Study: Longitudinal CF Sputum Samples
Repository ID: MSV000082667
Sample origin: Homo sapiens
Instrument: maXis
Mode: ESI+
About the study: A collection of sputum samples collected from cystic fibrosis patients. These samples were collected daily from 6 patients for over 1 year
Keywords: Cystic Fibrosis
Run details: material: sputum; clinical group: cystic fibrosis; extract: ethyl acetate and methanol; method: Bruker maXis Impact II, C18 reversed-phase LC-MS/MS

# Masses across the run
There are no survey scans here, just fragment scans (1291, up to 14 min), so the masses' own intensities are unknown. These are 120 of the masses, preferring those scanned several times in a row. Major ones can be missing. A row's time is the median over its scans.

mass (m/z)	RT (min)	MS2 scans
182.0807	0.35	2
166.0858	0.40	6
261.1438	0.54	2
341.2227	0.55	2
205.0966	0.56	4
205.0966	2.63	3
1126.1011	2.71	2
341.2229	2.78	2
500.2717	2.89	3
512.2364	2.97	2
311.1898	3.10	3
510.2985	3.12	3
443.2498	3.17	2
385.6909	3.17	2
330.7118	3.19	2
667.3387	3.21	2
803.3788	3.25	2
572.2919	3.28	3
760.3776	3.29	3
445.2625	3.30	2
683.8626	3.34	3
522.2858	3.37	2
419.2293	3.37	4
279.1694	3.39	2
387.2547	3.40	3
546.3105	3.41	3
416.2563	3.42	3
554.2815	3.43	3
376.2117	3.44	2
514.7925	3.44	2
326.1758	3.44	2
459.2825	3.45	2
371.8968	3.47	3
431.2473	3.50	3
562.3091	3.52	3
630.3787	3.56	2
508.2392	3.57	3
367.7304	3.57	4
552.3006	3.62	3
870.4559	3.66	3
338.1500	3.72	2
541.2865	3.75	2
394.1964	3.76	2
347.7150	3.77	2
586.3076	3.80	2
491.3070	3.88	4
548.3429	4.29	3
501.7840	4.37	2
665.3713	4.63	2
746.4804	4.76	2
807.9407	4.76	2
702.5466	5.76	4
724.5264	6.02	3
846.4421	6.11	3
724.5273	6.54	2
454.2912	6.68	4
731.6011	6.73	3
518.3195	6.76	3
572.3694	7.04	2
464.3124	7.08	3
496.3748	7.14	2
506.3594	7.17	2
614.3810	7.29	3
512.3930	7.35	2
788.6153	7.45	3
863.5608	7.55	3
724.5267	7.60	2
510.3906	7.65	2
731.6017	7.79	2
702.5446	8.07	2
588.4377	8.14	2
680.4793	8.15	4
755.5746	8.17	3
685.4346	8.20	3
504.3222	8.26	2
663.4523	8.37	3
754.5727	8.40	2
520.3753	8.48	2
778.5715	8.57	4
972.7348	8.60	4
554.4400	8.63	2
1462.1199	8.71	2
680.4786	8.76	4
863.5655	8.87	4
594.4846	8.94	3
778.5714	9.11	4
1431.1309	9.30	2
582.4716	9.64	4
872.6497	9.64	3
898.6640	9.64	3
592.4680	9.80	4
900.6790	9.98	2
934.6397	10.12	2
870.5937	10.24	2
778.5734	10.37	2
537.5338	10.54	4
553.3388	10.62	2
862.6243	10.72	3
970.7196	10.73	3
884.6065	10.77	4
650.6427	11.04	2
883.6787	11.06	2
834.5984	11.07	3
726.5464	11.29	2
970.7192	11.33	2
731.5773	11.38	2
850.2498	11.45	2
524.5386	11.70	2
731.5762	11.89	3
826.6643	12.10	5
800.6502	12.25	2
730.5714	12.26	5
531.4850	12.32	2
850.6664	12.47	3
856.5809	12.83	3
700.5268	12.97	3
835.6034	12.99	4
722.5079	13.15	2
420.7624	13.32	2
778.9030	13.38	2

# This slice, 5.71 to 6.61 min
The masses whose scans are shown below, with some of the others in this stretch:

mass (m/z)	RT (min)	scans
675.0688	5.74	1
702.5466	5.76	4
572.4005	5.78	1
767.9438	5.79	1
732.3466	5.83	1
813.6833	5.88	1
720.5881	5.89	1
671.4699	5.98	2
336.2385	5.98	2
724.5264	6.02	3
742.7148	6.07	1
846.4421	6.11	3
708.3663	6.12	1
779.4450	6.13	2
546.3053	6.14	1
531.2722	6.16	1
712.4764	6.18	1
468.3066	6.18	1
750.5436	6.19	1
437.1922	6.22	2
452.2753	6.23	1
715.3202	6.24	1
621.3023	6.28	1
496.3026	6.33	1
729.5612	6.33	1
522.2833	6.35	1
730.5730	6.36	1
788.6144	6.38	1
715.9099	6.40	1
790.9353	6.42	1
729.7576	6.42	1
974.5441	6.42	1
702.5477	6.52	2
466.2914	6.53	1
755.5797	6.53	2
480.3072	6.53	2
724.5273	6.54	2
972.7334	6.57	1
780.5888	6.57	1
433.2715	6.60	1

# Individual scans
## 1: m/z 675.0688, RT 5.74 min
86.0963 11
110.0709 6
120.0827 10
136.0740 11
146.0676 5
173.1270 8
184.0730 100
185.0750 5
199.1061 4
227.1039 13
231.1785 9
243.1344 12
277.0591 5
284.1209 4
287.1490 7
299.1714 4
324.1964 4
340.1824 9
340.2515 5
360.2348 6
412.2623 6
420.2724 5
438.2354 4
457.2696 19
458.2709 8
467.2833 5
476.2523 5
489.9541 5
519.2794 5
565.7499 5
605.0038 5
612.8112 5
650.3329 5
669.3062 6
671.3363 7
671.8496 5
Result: By mass alone: 110.0709 C5H8N3+, 86.0963 C5H12N+.

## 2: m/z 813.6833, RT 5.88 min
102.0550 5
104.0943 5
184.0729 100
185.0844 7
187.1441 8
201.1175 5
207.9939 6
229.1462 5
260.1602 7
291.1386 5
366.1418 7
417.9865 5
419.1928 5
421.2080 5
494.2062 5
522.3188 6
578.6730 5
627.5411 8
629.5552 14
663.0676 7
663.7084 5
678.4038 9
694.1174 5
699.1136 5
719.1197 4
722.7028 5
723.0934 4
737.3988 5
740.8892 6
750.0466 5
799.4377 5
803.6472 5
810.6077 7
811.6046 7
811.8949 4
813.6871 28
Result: SM 42:2;O2, C47H93N2O6P, [M+H]+; sphingomyelin by its class-specific fragments.
Peaks:
m/z 102.0550 C4H8NO2+
m/z 187.1441 C9H19N2O2+
m/z 813.6871 C47H94N2O6P+ (precursor)

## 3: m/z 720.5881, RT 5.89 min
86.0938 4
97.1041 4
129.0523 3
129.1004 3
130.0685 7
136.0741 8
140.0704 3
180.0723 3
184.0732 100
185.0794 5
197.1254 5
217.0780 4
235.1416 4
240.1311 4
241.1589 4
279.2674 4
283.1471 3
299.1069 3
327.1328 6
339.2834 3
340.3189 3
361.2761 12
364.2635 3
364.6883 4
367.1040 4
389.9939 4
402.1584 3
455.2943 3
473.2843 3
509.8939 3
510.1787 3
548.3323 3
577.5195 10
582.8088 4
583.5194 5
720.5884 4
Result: ether phosphatidylcholine; PC O-32:0; C40H82NO7P; [M+H]+.
Peaks:
m/z 279.2674 C19H35O+
m/z 577.5195 C37H69O4+
m/z 583.5194 C36H72O3P+
m/z 720.5884 C40H83NO7P+ (precursor)

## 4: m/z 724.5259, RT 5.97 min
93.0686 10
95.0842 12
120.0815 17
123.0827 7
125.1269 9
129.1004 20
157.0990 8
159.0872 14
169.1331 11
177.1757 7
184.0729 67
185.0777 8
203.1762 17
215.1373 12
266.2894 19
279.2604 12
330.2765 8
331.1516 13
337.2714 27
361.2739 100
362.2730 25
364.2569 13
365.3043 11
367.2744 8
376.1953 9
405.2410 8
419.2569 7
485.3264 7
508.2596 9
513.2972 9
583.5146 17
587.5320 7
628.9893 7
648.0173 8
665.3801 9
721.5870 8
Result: Ion formula C41H75NO7P+; adduct and structure open. Estimated probability 0.91.
Peaks:
m/z 120.0815 C8H10N+
m/z 361.2739 C23H37O3+
m/z 365.3043 C23H41O3+
m/z 513.2972 C27H46O7P+

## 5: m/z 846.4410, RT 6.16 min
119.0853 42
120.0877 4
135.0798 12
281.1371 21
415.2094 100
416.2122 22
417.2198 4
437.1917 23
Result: Ion formula probably C48H64NO12+. This ion alone may not settle the call. Estimated probability 0.71.
Peaks:
m/z 119.0853 C9H11+
m/z 135.0798 C9H11O+
m/z 281.1371 C15H21O5+
m/z 415.2094 C24H31O6+

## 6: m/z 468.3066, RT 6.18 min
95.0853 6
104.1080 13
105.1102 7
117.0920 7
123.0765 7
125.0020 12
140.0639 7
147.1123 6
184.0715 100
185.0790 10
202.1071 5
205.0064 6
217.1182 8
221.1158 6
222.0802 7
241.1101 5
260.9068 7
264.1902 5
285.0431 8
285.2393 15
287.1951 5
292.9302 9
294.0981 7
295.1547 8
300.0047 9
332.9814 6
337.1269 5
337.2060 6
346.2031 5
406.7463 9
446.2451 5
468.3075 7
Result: Fragments are those of a lysophosphatidylcholine. Mass fits LPC 14:0, C22H46NO7P, as [M+H]+. Branching and the place of the chain on the backbone are not determined.
Peaks:
m/z 95.0853 C7H11+
m/z 202.1071 C9H16NO4+
m/z 221.1158 C13H17O3+
m/z 468.3075 C22H47NO7P+ (precursor)

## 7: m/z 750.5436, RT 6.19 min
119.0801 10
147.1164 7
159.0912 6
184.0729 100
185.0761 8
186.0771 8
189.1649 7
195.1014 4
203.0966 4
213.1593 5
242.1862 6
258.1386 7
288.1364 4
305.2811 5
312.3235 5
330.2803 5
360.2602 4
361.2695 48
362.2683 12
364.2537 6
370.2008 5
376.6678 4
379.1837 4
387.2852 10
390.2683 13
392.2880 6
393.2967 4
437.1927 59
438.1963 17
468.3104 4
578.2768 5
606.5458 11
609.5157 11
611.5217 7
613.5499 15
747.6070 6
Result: Ion formula probably C43H77NO7P+. A better scan would help confirm this.

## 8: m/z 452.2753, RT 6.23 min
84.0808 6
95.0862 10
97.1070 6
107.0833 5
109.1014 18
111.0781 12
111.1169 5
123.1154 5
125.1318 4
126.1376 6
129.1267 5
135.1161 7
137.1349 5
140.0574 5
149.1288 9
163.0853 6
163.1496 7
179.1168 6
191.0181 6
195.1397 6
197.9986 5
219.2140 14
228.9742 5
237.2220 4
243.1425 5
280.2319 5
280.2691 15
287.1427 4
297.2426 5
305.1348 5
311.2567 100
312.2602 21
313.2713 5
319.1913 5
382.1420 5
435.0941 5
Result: LPE 16:1, C21H42NO7P, [M+H]+; lysophosphatidylethanolamine by its class-specific fragments.
Peaks:
m/z 84.0808 C5H10N+
m/z 95.0862 C7H11+
m/z 109.1014 C8H13+
m/z 111.1169 C8H15+
m/z 125.1318 C9H17+
m/z 129.1267 C8H17O+
m/z 135.1161 C10H15+
m/z 297.2426 C18H33O3+
m/z 311.2567 C19H35O3+

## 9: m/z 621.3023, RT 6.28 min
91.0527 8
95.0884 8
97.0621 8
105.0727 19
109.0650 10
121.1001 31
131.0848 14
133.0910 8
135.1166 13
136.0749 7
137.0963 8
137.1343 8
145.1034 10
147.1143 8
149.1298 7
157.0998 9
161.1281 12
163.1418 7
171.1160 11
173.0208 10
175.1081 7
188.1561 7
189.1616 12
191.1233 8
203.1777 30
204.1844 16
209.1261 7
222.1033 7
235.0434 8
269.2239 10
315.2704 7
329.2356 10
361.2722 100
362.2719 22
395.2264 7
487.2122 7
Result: Ion formula probably C34H46NaO9+. Estimated probability 0.72.
Peaks:
m/z 97.0621 C4H10NaO+
m/z 109.0650 C7H9O+
m/z 121.1001 C9H13+
m/z 131.0848 C10H11+
m/z 135.1166 C10H15+
m/z 137.0963 C9H13O+
m/z 171.1160 C13H15+
m/z 173.0208 C8H6NaO3+
m/z 175.1081 C10H16NaO+
m/z 235.0434 C8H11O8+
m/z 361.2722 C23H37O3+
m/z 395.2264 C18H35O9+

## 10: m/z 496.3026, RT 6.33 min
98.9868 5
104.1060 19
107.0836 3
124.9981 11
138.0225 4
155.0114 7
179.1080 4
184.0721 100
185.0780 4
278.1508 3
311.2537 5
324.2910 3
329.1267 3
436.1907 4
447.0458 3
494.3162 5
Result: A weak lead: PC 15:0, C23H46NO8P, [M+H]+. Estimated probability 0.57.
Peaks:
m/z 104.1060 C5H14NO+

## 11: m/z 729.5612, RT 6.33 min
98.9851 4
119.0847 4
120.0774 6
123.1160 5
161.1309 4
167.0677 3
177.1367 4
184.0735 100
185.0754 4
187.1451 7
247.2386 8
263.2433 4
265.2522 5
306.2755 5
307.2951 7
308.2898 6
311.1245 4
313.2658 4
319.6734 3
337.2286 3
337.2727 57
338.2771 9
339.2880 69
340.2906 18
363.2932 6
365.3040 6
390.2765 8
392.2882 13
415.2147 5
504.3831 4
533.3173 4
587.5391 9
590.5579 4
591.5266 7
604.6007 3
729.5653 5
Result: Ion formula C41H79NO7P+; adduct and structure open. Estimated probability 0.95. Class: Glycerophospholipids. What was isolated is the M+1 isotope of that ion.

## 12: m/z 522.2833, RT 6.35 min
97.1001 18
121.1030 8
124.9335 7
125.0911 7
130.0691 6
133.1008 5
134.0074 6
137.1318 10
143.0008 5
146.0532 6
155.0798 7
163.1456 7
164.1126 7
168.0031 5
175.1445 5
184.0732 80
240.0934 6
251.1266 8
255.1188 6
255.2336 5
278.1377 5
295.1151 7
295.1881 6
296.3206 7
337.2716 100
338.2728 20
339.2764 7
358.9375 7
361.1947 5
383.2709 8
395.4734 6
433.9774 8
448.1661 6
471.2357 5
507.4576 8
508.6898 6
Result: Ion formula probably C24H45NO9P+. A better scan would help confirm this.

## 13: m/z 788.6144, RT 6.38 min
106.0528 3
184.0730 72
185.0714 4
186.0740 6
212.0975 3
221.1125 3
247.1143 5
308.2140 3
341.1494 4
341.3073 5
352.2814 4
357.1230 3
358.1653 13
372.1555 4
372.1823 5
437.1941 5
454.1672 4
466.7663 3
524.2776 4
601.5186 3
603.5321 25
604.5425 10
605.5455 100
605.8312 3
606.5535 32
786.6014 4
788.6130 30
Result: Lipid: PC 36:1 (C44H86NO8P, [M+H]+).
Peaks:
m/z 603.5321 C39H71O4+
m/z 788.6130 C44H87NO8P+ (precursor)

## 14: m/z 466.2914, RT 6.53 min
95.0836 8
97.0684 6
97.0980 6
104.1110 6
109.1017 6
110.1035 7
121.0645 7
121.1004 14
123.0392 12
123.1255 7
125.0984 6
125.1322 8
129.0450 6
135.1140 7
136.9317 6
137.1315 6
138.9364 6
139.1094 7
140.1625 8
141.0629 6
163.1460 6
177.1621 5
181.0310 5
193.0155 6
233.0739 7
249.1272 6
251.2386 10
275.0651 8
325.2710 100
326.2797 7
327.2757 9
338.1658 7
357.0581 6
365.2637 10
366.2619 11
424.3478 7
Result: [M+H]+ of LPE 17:1, C22H44NO7P (rule-based lipid annotation).
Peaks:
m/z 109.1017 C8H13+
m/z 121.0645 C8H9O+
m/z 121.1004 C9H13+
m/z 125.1322 C9H17+
m/z 137.1315 C10H17+
m/z 249.1272 C18H17O+
m/z 366.2619 C21H36NO4+

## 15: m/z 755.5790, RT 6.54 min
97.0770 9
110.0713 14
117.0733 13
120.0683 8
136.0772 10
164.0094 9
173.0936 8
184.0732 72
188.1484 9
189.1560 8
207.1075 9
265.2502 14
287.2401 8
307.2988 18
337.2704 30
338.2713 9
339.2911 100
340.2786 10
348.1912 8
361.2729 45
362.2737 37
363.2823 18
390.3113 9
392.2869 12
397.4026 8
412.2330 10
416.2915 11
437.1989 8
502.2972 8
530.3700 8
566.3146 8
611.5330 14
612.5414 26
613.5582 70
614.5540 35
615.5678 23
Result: Ion formula probably C43H81NO7P+. What was isolated is the M+1 isotope of that ion. Estimated probability 0.56.

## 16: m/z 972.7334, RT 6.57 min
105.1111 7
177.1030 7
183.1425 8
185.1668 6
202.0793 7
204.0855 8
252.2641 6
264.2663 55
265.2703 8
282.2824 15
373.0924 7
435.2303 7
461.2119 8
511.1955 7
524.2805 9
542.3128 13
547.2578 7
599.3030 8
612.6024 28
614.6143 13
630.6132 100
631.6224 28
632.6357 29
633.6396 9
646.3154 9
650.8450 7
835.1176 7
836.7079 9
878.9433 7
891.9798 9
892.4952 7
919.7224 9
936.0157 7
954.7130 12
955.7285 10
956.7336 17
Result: Ion formula C54H102NO13+; adduct and structure open.

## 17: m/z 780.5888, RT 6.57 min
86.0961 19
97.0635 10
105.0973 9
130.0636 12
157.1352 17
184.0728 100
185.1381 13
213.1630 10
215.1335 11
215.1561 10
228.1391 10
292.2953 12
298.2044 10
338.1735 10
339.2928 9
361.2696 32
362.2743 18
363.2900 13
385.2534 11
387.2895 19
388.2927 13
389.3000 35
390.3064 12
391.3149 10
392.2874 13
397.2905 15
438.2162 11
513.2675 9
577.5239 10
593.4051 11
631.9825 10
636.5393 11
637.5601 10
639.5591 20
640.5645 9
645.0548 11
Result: Ion formula probably C45H83NO7P+.

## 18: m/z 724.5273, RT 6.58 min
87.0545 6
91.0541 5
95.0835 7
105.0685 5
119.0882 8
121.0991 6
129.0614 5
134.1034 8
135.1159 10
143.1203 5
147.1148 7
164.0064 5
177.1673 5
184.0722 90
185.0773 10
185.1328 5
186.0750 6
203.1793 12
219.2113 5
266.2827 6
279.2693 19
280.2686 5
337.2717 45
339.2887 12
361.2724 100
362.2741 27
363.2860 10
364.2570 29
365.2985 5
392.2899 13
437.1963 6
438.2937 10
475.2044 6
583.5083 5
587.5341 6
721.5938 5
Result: Ion formula C41H75NO7P+; adduct and structure open. Estimated probability 1.00.
Peaks:
m/z 91.0541 C7H7+
m/z 135.1159 C10H15+
m/z 185.1328 C14H17+
m/z 203.1793 C15H23+
m/z 266.2827 C18H36N+
m/z 337.2717 C21H37O3+
m/z 339.2887 C21H39O3+
m/z 361.2724 C23H37O3+
m/z 392.2899 C24H40O4+•
m/z 583.5083 C39H67O3+

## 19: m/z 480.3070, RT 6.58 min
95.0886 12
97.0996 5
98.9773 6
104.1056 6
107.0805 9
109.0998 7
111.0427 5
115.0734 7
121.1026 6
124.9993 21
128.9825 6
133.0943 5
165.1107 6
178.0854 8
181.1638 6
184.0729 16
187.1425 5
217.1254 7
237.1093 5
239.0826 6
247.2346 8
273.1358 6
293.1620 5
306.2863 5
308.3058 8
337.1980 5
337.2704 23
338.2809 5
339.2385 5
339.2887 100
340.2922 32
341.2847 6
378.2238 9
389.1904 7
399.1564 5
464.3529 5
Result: Ion formula C23H47NO7P+; adduct and structure open. Estimated probability 0.99. Class: Glycerophospholipids.
Peaks:
m/z 124.9993 C2H6O4P+
m/z 178.0854 C10H12NO2+
m/z 239.0826 C12H16O3P+
m/z 338.2809 C17H41NO3P+
m/z 339.2887 C21H39O3+

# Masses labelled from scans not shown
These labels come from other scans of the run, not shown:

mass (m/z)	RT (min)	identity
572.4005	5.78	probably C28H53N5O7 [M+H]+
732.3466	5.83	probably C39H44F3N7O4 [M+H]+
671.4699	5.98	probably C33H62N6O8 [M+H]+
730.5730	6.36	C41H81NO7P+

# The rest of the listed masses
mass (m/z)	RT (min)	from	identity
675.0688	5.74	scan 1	unlabelled
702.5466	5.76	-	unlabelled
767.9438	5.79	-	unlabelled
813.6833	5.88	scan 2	SM 42:2;O2, C47H93N2O6P [M+H]+
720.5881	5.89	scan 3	PC O-32:0, C40H82NO7P [M+H]+
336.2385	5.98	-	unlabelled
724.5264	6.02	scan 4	C41H75NO7P+
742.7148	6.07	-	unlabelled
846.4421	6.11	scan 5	tentatively C48H64NO12+
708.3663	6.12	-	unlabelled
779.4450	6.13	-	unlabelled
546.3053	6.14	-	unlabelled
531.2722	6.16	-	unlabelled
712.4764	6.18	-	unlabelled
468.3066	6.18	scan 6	LPC 14:0, C22H46NO7P [M+H]+
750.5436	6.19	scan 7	tentatively C43H77NO7P+
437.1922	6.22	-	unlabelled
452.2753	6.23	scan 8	LPE 16:1, C21H42NO7P [M+H]+
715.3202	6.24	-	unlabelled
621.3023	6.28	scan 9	tentatively C34H46NaO9+
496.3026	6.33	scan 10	tentatively PC 15:0, C23H46NO8P [M+H]+
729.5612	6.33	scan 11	perhaps an isotope peak of C41H79NO7P+
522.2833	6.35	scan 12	tentatively C24H45NO9P+
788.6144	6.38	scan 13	PC 36:1, C44H86NO8P [M+H]+
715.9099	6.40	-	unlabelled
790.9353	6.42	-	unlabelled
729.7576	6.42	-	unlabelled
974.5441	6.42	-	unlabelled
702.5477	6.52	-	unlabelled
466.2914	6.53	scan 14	LPE 17:1, C22H44NO7P [M+H]+
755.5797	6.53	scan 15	perhaps an isotope peak of C43H81NO7P+
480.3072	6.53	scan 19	C23H47NO7P+
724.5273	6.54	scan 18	C41H75NO7P+
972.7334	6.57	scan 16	probably C54H102NO13+
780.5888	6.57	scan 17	tentatively C45H83NO7P+
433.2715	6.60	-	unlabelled